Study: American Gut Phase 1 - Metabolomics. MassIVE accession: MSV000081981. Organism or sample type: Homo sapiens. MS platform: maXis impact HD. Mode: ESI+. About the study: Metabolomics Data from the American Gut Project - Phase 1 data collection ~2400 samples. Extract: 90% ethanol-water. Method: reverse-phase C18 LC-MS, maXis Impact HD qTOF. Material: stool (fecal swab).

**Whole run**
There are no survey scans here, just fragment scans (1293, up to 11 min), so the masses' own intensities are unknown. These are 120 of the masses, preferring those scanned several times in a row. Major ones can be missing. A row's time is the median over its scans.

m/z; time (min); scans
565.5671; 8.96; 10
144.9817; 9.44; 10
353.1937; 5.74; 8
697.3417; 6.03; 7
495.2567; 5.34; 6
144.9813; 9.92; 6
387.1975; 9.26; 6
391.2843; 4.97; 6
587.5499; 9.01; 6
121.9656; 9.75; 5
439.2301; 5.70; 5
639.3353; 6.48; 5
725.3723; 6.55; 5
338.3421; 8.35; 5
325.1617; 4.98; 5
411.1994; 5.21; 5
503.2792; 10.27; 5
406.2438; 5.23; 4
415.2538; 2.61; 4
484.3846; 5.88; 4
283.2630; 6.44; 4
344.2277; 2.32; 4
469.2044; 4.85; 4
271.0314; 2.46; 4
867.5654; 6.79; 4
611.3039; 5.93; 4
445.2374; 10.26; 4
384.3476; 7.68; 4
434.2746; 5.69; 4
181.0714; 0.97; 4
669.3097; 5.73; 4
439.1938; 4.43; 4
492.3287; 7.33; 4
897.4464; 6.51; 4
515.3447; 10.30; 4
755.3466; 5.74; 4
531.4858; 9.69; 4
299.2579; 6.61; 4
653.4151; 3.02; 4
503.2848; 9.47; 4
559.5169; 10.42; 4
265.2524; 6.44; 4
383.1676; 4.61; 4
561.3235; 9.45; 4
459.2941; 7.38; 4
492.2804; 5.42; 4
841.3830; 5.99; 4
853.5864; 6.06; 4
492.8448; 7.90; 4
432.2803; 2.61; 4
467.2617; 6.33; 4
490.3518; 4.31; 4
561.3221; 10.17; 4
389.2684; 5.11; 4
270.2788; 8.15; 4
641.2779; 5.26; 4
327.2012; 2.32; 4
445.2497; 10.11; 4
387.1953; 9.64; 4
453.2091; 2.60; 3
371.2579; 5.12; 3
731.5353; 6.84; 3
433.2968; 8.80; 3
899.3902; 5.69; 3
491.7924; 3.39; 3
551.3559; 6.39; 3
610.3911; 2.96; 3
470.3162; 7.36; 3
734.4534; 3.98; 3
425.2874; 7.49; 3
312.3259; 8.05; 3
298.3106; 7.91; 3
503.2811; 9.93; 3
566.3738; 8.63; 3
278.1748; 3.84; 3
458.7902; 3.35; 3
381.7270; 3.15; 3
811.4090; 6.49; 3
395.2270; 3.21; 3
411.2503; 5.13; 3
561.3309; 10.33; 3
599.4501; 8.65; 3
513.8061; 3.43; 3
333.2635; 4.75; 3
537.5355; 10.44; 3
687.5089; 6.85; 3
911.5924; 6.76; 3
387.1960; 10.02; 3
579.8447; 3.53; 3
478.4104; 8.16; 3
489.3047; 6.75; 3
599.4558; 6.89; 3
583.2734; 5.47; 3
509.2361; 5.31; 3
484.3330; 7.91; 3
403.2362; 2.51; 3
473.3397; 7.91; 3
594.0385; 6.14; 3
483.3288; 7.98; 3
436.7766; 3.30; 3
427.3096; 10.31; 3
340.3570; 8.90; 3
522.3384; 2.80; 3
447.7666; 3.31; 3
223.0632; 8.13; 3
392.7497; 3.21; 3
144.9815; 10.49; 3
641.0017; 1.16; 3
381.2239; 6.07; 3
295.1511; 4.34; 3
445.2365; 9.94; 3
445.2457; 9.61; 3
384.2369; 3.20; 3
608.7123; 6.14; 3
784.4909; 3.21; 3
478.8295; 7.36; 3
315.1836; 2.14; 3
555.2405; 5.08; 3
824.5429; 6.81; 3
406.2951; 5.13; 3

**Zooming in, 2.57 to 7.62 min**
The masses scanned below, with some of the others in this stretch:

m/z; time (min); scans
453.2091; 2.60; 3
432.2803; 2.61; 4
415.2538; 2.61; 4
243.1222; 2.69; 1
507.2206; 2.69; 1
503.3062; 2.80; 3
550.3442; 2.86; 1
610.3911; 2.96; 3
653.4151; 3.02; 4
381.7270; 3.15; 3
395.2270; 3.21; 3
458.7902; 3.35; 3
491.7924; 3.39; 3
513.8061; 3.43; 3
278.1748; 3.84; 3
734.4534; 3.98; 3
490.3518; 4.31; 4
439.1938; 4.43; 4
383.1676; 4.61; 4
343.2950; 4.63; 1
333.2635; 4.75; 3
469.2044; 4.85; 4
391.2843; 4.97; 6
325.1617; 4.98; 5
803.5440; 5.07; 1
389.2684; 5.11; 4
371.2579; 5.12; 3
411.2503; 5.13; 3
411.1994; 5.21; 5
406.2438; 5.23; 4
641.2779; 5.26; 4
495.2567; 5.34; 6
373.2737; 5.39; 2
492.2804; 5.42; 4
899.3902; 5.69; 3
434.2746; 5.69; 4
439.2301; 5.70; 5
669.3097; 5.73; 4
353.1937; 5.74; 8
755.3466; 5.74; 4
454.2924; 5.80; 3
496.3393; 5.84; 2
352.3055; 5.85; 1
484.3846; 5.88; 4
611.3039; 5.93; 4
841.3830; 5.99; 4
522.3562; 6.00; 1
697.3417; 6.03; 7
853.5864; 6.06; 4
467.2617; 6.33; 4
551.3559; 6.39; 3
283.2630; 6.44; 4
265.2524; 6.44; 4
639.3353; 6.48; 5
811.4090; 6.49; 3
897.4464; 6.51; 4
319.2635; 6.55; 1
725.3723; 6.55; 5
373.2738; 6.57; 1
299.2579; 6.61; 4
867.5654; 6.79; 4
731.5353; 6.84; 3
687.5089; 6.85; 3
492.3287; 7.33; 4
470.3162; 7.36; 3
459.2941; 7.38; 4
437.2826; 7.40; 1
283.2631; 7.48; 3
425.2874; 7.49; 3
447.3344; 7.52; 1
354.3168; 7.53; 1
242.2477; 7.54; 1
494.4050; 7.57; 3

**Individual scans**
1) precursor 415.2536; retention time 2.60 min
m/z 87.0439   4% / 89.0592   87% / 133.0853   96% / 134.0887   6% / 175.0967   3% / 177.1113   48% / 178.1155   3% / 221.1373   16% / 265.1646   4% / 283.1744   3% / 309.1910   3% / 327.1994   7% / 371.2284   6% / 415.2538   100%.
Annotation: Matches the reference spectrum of Nonaethylene glycol. Formula C18H38O10, ion [M+H]+, structure OCCOCCOCCOCCOCCOCCOCCOCCOCCO.
Fragment ions: 87.0439 C4H7O2+; 89.0592 C4H9O2+ (piece *CCOCCO); 133.0853 C6H13O3+ (piece *CCOCCOCCO); 175.0967 C8H15O4+; 177.1113 C8H17O4+ (piece *CCOCCOCCOCCO); 221.1373 C10H21O5+ (piece *CCOCCOCCOCCOCCO); 265.1646 C12H25O6+ (piece *CCOCCOCCOCCOCCOCCO); 283.1744 C12H27O7+ (piece *OCCOCCOCCOCCOCCOCCO); 309.1910 C14H29O7+ (piece *CCOCCOCCOCCOCCOCCOCCO); 327.1994 C14H31O8+ (piece *OCCOCCOCCOCCOCCOCCOCCO); 371.2284 C16H35O9+ (C2H4O lost); 415.2538 C18H39O10+ precursor

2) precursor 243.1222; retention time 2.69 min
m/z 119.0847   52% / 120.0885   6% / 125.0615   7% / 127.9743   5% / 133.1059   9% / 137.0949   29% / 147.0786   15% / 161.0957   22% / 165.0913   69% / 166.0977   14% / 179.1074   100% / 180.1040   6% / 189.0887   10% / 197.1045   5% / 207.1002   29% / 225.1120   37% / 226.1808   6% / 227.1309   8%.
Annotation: C12H19O5+; most likely C12H18O5 as [M+H]+. No structure assigned. (p = 0.96).
Possible structures for C12H18O5 [M+H]+ (probability): O=C(O)CCC12CCCCC1(O)OC(=O)CC2, p=10%; O=C(O)CCC1(CCC(=O)O)CCCCC1=O, p=9%; O=C(O)CCCCC1C(=O)CCC1CC(=O)O (in silico), p=7%; CC1CCC(CC(=O)O)C(CCC(=O)O)C1=O, p=5%; 3-[3-(2-carboxyethyl)-2-oxocyclohexyl]propanoic acid, O=C(O)CCC1CCCC(CCC(=O)O)C1=O, p=4%; other, p=65%
Fragment ions: 119.0847 C9H11+; 137.0949 C9H13O+; 161.0957 C11H13O+; 165.0913 C10H13O2+ (C2H6O3 lost); 166.0977 C10H14O2+•; 179.1074 C11H15O2+ (CH2O2 + H2O lost); 207.1002 C12H15O3+ (2 H2O lost); 225.1120 C12H17O4+ (H2O lost)

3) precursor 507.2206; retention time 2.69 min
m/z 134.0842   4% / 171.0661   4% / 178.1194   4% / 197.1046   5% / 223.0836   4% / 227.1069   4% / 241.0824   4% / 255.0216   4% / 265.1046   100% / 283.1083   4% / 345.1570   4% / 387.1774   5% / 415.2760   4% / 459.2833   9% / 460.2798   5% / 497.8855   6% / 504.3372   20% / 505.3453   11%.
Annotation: Elutes with scan 2, and together they fit one molecule, C12H18O5, as [M+H]+ there and [2M+Na]+ here. That would make the ion C24H36NaO10+.
Fragment ions: 227.1069 C15H15O2+; 265.1046 C12H18NaO5+

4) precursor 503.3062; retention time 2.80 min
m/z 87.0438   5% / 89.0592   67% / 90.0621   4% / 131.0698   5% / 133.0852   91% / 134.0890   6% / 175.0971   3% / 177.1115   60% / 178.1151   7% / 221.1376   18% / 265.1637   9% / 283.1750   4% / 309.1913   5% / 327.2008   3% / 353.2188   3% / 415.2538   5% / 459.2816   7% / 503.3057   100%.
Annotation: Putatively undecaethylene glycol (C22H46O12, [M+H]+): O(CCOCCOCCOCCO)CCOCCOCCOCCOCCOCCOCCO Isomers are not excluded.
Fragment ions: 87.0438 C4H7O2+; 89.0592 C4H9O2+ (piece *CCOCCO); 131.0698 C6H11O3+; 133.0852 C6H13O3+ (piece *CCOCCOCCO); 175.0971 C8H15O4+; 177.1115 C8H17O4+ (piece *CCOCCOCCOCCO); 221.1376 C10H21O5+ (piece *CCOCCOCCOCCOCCO); 265.1637 C12H25O6+ (piece *CCOCCOCCOCCOCCOCCO); 283.1750 C12H27O7+ (piece *OCCOCCOCCOCCOCCOCCO); 327.2008 C14H31O8+ (piece *OCCOCCOCCOCCOCCOCCOCCO); 459.2816 C20H43O11+ (C2H4O lost); 503.3057 C22H47O12+ precursor

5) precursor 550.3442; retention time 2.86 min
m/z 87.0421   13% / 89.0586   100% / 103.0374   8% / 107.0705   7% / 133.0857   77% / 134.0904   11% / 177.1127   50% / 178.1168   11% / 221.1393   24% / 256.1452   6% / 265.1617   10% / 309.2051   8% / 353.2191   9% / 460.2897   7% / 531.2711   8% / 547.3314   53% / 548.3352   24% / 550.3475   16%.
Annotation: Composition C23H52NO13+; not identified further. (p = 0.99). Class: Organooxygen compounds.
Fragment ions: 89.0586 C4H9O2+; 107.0705 C4H11O3+; 133.0857 C6H13O3+; 177.1127 C8H17O4+; 221.1393 C13H19NO2+•; 460.2897 C23H42NO8+; 550.3475 C23H52NO13+ precursor

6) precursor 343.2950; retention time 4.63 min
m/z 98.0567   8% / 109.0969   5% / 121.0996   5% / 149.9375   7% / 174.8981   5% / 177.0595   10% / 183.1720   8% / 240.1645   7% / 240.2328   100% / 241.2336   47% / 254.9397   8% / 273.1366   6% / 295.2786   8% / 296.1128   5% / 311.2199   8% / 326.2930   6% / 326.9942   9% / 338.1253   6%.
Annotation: Composition C19H39N2O3+; not identified further. (p = 0.97). Class: Carboxylic acids and derivatives.
Fragment ions: 240.2328 C15H30NO+

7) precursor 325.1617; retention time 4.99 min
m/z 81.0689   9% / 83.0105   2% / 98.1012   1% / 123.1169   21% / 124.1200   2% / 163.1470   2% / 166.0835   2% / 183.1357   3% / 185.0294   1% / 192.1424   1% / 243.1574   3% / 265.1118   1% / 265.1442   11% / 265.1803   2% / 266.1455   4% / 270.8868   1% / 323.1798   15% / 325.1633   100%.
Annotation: C15H26NaO6+; most likely C15H26O6 as [M+Na]+. No structure assigned. (p = 0.95).
Possible structures for C15H26O6 [M+Na]+ (probability): 2,2-bis(acetyloxymethyl)heptyl acetate, CCCCCC(COC(C)=O)(COC(C)=O)COC(C)=O, p=8%; (3,6-diacetyloxy-2,4-dimethylheptyl) acetate, CC(=O)OCC(C)C(OC(C)=O)C(C)CC(C)OC(C)=O, p=8%; other, p=84%
Fragment ions: 81.0689 C6H9+; 83.0105 C2H4NaO2+; 123.1169 C9H15+; 163.1470 C12H19+; 183.1357 C9H20NaO2+; 265.1442 C15H21O4+; 325.1633 C15H26NaO6+ precursor

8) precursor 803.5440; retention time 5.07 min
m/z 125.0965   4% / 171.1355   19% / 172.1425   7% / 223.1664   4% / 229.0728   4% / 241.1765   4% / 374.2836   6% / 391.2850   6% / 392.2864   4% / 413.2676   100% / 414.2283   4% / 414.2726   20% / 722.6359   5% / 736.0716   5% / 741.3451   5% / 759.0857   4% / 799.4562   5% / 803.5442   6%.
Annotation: Composition C48H76NaO8+; not identified further. (p = 0.98).
Fragment ions: 391.2850 C24H39O4+; 803.5442 C48H76NaO8+ precursor

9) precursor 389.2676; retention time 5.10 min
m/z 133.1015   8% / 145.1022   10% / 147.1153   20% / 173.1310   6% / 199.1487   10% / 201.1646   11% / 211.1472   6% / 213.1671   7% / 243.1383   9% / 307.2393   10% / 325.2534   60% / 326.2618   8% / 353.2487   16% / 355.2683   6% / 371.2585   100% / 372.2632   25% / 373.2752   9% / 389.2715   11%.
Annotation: Composition C24H37O4+; not identified further. (p = 1.00).
Fragment ions: 133.1015 C10H13+; 199.1487 C15H19+; 201.1646 C15H21+; 211.1472 C16H19+; 243.1383 C16H19O2+; 325.2534 C23H33O+ (CH2O2 + H2O lost); 353.2487 C24H33O2+ (2 H2O lost); 371.2585 C24H35O3+ (H2O lost); 389.2715 C24H37O4+ precursor

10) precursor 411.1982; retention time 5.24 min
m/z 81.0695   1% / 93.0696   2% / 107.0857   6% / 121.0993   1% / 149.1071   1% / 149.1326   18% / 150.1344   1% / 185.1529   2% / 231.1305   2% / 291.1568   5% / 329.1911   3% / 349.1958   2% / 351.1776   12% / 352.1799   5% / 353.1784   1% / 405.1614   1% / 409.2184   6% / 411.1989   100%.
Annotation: C19H32NaO8+; most likely C19H32O8 as [M+Na]+. No structure assigned. (p = 0.97).
Fragment ions: 81.0695 C6H9+; 93.0696 C7H9+; 107.0857 C8H11+; 149.1326 C11H17+; 185.1529 C11H21O2+; 329.1911 C15H30NaO6+ (C4H2O2 lost); 349.1958 C18H30NaO5+ (CH2O3 lost); 351.1776 C17H28NaO6+ (C2H4O2 lost); 411.1989 C19H32NaO8+ precursor

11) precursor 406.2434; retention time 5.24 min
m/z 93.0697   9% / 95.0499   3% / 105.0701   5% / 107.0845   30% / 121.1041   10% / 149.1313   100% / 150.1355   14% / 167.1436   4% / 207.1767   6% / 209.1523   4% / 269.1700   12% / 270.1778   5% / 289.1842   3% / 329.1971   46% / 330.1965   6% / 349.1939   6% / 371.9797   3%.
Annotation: Elutes with scan 10, and the two masses fit one molecule, C19H32O8, as [M+Na]+ there and [M+NH4]+ here. So this ion is probably C19H36NO8+.
Fragment ions: 93.0697 C7H9+; 105.0701 C8H9+; 107.0845 C8H11+; 149.1313 C11H17+; 209.1523 C13H21O2+; 329.1971 C17H29O6+ (C2H7NO2 lost)

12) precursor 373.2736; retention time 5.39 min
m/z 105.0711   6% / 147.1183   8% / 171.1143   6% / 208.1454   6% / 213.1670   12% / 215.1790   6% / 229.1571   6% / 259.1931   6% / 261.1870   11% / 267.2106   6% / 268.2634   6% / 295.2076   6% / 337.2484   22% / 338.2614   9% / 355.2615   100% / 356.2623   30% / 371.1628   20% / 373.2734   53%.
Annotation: Composition C24H37O3+; not identified further. (p = 1.00).
Fragment ions: 215.1790 C16H23+; 229.1571 C16H21O+; 267.2106 C20H27+; 355.2615 C24H35O2+ (H2O lost); 373.2734 C24H37O3+ precursor

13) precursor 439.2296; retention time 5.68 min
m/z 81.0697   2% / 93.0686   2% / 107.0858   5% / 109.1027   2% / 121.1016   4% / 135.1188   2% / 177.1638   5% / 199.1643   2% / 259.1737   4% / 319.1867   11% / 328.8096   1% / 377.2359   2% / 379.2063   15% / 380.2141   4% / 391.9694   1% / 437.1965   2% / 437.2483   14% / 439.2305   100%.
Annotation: C21H36NaO8+; most likely C21H36O8 as [M+Na]+. No structure assigned. (p = 0.95).
Fragment ions: 81.0697 C6H9+; 107.0858 C8H11+; 121.1016 C9H13+; 177.1638 C13H21+; 319.1867 C17H28NaO4+; 379.2063 C19H32NaO6+ (C2H4O2 lost); 439.2305 C21H36NaO8+ precursor

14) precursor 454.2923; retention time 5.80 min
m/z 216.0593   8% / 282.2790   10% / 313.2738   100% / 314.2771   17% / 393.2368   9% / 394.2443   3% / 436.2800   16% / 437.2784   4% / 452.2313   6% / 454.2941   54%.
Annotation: [M+H]+ of LPE 16:0, C21H44NO7P (rule-based lipid annotation). Branching and the place of the chain on the backbone are not determined.
Fragment ions: 282.2790 C18H36NO+; 313.2738 C19H37O3+; 393.2368 C19H38O6P+ (C2H7NO lost); 436.2800 C21H43NO6P+ (H2O lost); 454.2941 C21H45NO7P+ precursor

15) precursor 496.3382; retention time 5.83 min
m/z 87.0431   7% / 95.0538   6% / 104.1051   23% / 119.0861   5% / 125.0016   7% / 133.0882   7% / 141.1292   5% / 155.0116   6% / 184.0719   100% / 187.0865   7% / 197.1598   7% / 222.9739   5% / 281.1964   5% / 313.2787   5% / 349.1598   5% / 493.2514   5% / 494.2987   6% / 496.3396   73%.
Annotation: Composition C24H51NO7P+; not identified further. (p = 0.97).
Fragment ions: 87.0431 C4H7O2+; 119.0861 C9H11+; 184.0719 C5H15NO4P+; 496.3396 C24H51NO7P+ precursor

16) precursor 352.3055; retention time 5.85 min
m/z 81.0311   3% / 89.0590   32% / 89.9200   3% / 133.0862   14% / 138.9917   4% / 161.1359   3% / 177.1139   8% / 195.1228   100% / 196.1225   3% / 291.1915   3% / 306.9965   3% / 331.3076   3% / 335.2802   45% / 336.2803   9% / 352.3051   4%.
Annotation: C18H42NO5+; most likely C18H38O5 as [M+NH4]+. No structure assigned. (p = 0.96). Class: Organooxygen compounds.
Possible structures for C18H38O5 [M+NH4]+ (probability): 2-[2-[2-(2-decoxyethoxy)ethoxy]ethoxy]ethanol, CCCCCCCCCCOCCOCCOCCOCCO, p=49%; 2-[2-[2-[2-(2-methylnonoxy)ethoxy]ethoxy]ethoxy]ethanol, CCCCCCCC(C)COCCOCCOCCOCCO, p=6%; 2-[2-[2-[2-(8-methylnonoxy)ethoxy]ethoxy]ethoxy]ethanol, CC(C)CCCCCCCOCCOCCOCCOCCO, p=6%; 2-[2-[2-[2-(2-propylheptoxy)ethoxy]ethoxy]ethoxy]ethanol, CCCCCC(CCC)COCCOCCOCCOCCO, p=4%; other, p=35%
Fragment ions: 195.1228 C8H19O5+; 335.2802 C18H39O5+ (NH3 lost); 352.3051 C18H42NO5+ precursor

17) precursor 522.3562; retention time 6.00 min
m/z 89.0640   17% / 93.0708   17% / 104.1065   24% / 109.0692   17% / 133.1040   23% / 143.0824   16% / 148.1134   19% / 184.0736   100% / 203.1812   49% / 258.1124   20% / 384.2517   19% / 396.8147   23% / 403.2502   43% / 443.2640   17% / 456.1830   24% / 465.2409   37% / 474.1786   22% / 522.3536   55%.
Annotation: lysophosphatidylcholine; LPC 18:1; C26H52NO7P; [M+H]+.
Fragment ions: 104.1065 C5H14NO+; 184.0736 C5H15NO4P+; 384.2517 C17H39NO6P+; 522.3536 C26H53NO7P+ precursor

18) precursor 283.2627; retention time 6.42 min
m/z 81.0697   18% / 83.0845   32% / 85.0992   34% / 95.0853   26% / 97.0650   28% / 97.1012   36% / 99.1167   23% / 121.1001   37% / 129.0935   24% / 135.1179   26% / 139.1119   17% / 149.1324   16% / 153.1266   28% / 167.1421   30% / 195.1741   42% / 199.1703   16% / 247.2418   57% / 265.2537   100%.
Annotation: Composition C18H35O2+; not identified further. (p = 1.00).
Fragment ions: 81.0697 C6H9+; 83.0845 C6H11+; 95.0853 C7H11+; 97.0650 C6H9O+; 97.1012 C7H13+; 99.1167 C7H15+; 121.1001 C9H13+; 139.1119 C9H15O+; 149.1324 C11H17+; 153.1266 C10H17O+; 167.1421 C11H19O+; 195.1741 C13H23O+ (C5H12O lost); 247.2418 C18H31+ (2 H2O lost); 265.2537 C18H33O+ (H2O lost)

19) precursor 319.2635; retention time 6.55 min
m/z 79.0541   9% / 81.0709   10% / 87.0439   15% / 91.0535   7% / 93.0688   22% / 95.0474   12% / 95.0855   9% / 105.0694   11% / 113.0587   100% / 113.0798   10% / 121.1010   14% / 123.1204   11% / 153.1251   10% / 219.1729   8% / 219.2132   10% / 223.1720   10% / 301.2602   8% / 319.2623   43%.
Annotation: Composition C21H35O2+; not identified further. (p = 1.00).
Fragment ions: 79.0541 C6H7+; 87.0439 C4H7O2+; 91.0535 C7H7+; 93.0688 C7H9+; 95.0855 C7H11+; 105.0694 C8H9+; 113.0587 C6H9O2+; 121.1010 C9H13+; 219.1729 C15H23O+; 319.2623 C21H35O2+ precursor

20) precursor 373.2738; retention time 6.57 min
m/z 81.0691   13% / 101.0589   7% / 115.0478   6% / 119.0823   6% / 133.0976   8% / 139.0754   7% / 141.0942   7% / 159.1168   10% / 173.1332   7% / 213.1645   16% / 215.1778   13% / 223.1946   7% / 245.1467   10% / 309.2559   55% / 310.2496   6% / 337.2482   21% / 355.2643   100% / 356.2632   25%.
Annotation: Composition C24H37O3+; not identified further. (p = 1.00).
Fragment ions: 81.0691 C6H9+; 101.0589 C5H9O2+; 139.0754 C8H11O2+; 159.1168 C12H15+; 213.1645 C16H21+; 215.1778 C16H23+; 309.2559 C23H33+ (CH2O2 + H2O lost); 355.2643 C24H35O2+ (H2O lost)

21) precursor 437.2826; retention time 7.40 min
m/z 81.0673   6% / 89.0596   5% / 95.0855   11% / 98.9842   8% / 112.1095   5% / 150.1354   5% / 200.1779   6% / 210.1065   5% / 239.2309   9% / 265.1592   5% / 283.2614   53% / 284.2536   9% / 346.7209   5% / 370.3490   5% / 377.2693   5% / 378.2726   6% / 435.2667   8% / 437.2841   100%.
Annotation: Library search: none. No confident formula. Low-mass fragments fit 95.0855 C7H11+, 89.0596 C4H9O2+.

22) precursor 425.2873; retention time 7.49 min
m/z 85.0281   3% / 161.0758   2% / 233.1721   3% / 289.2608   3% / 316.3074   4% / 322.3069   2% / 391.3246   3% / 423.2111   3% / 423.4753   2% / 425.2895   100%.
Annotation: Ion formula probably C22H42NaO6+. This scan alone may not settle the call.

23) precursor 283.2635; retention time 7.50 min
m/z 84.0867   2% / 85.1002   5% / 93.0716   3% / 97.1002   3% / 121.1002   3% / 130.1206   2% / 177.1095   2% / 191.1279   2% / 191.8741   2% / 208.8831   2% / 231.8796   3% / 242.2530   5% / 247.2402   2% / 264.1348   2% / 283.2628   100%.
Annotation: Composition C18H35O2+; not identified further. Possibly formed in the source.

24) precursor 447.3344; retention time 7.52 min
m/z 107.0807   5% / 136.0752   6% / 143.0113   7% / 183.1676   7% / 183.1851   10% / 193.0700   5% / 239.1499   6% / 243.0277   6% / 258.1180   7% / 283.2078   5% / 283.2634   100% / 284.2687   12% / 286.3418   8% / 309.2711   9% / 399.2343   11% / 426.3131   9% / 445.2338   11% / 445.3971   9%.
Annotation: Ion formula probably C24H47O7+. This scan alone may not settle the call. (p = 0.76).
Possible structures for C24H46O7 [M+H]+ (probability): CCCCCCCCCCCCCCCC(=O)OCCOCC(O)C1OCC(O)C1O, p=11%; 2-[2-[2-(2-hexadecanoyloxyethoxy)ethoxy]ethoxy]acetic acid, CCCCCCCCCCCCCCCC(=O)OCCOCCOCCOCC(=O)O, p=5%; CCCCCCC(O)CCCCCCCCCCC(=O)OC(CO)C1OCC(O)C1O, p=3%; other, p=81%
Fragment ions: 193.0700 C7H13O6+; 239.1499 C10H23O6+; 283.2634 C18H35O2+

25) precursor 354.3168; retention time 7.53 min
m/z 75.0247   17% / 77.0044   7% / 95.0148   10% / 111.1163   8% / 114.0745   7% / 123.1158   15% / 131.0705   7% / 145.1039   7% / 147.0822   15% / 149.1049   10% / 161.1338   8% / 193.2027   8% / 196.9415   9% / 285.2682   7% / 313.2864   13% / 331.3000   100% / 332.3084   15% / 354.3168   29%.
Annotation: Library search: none. No confident formula. Low-mass fragments fit 131.0705 C6H11O3+, 123.1158 C9H15+, 111.1163 C8H15+.

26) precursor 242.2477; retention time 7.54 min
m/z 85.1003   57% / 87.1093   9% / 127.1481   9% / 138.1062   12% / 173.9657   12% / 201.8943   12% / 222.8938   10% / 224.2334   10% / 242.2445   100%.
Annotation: Ion formula probably C15H32NO+. (p = 0.86).
Fragment ions: 85.1003 C6H13+; 127.1481 C9H19+; 242.2445 C15H32NO+ precursor

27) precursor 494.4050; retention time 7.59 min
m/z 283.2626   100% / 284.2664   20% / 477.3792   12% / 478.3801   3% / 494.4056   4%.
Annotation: Composition C26H56NO7+; not identified further. Some main peaks are unassigned, so the spectrum may be mixed.

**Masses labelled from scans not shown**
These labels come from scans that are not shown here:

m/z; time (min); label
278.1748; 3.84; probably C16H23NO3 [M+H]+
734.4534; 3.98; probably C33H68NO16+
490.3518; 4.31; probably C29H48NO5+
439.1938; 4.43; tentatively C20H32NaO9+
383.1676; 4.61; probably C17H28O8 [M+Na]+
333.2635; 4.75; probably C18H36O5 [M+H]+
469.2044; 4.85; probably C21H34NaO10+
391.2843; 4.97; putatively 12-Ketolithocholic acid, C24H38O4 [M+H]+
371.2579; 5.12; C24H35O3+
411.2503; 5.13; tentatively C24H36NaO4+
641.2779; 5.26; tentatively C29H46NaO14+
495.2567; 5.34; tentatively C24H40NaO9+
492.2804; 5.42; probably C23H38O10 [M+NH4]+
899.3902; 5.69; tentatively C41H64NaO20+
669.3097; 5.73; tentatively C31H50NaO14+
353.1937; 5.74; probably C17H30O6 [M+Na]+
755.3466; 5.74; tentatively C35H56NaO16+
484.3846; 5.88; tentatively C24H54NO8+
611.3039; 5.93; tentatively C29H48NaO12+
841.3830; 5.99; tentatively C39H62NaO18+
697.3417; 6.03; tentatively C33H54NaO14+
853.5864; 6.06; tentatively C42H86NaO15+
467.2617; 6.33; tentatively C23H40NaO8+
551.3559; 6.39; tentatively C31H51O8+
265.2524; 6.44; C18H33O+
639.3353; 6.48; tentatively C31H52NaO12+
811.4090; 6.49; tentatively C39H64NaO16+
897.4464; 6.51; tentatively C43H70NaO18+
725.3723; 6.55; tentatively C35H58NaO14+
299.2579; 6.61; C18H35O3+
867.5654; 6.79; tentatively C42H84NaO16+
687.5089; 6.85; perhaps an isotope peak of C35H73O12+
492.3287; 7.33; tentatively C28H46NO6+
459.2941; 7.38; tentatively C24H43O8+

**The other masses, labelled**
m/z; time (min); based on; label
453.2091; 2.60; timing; probably [M+K]+ of the molecule that gives 415.2538 (putatively Nonaethylene glycol), usually a lab contaminant
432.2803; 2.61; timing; probably [M+NH4]+ of the molecule that gives 415.2538 (putatively Nonaethylene glycol), usually a lab contaminant
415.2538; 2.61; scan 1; putatively Nonaethylene glycol, C18H38O10 [M+H]+, usually a lab contaminant
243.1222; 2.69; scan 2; probably C12H18O5 [M+H]+
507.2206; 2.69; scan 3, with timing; probably [2M+Na]+ of the molecule that gives 243.1222 (C12H18O5)
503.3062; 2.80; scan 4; putatively undecaethylene glycol, C22H46O12 [M+H]+, usually a lab contaminant
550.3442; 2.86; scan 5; C23H52NO13+
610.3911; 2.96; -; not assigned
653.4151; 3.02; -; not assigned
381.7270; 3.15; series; likely an ethoxylated polymer, in a series 44.026 Da apart in neutral mass
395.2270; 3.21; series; likely an ethoxylated polymer, in a series 44.026 Da apart in neutral mass
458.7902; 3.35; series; likely an ethoxylated polymer, in a series 44.026 Da apart in neutral mass
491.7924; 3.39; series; likely an ethoxylated polymer, in a series 44.026 Da apart in neutral mass
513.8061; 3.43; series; likely an ethoxylated polymer, in a series 44.026 Da apart in neutral mass
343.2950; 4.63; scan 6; C19H39N2O3+
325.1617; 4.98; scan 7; probably C15H26O6 [M+Na]+
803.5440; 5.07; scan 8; C48H76NaO8+
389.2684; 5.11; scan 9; C24H37O4+
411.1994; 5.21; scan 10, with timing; probably [M+Na]+ of the molecule that gives 406.2438 (C19H32O8)
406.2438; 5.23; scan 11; probably C19H32O8 [M+NH4]+
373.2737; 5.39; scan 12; C24H37O3+
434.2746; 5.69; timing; probably [M+NH4]+ of the molecule that gives 439.2301 (C21H36O8)
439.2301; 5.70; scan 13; probably C21H36O8 [M+Na]+
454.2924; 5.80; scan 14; LPE 16:0, C21H44NO7P [M+H]+
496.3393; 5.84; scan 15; C24H51NO7P+
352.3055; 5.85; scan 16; probably C18H38O5 [M+NH4]+
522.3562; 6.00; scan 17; LPC 18:1, C26H52NO7P [M+H]+
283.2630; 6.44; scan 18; C18H35O2+
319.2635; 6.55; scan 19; C21H35O2+
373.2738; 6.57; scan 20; C24H37O3+
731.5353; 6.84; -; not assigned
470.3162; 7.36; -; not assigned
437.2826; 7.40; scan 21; not assigned
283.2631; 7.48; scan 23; probably C18H35O2+
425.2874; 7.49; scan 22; tentatively C22H42NaO6+
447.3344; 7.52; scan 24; tentatively C24H47O7+
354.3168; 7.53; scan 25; not assigned
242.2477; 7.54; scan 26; tentatively C15H32NO+
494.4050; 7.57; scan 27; probably C26H56NO7+ (the spectrum may be mixed)

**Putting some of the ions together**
- At 2.61 min, 3 masses probably come from one molecule, putatively Nonaethylene glycol (C18H38O10), usually a lab contaminant: 415.2538 [M+H]+, 432.2803 [M+NH4]+ and 453.2091 [M+K]+.
- At 2.69 min, 2 masses probably come from one molecule, C12H18O5: 243.1222 [M+H]+ and 507.2206 [2M+Na]+.
- At 5.23 min, 2 masses probably come from one molecule, C19H32O8: 406.2438 [M+NH4]+ and 411.1994 [M+Na]+.
- At 5.70 min, 2 masses probably come from one molecule, C21H36O8: 439.2301 [M+Na]+ and 434.2746 [M+NH4]+.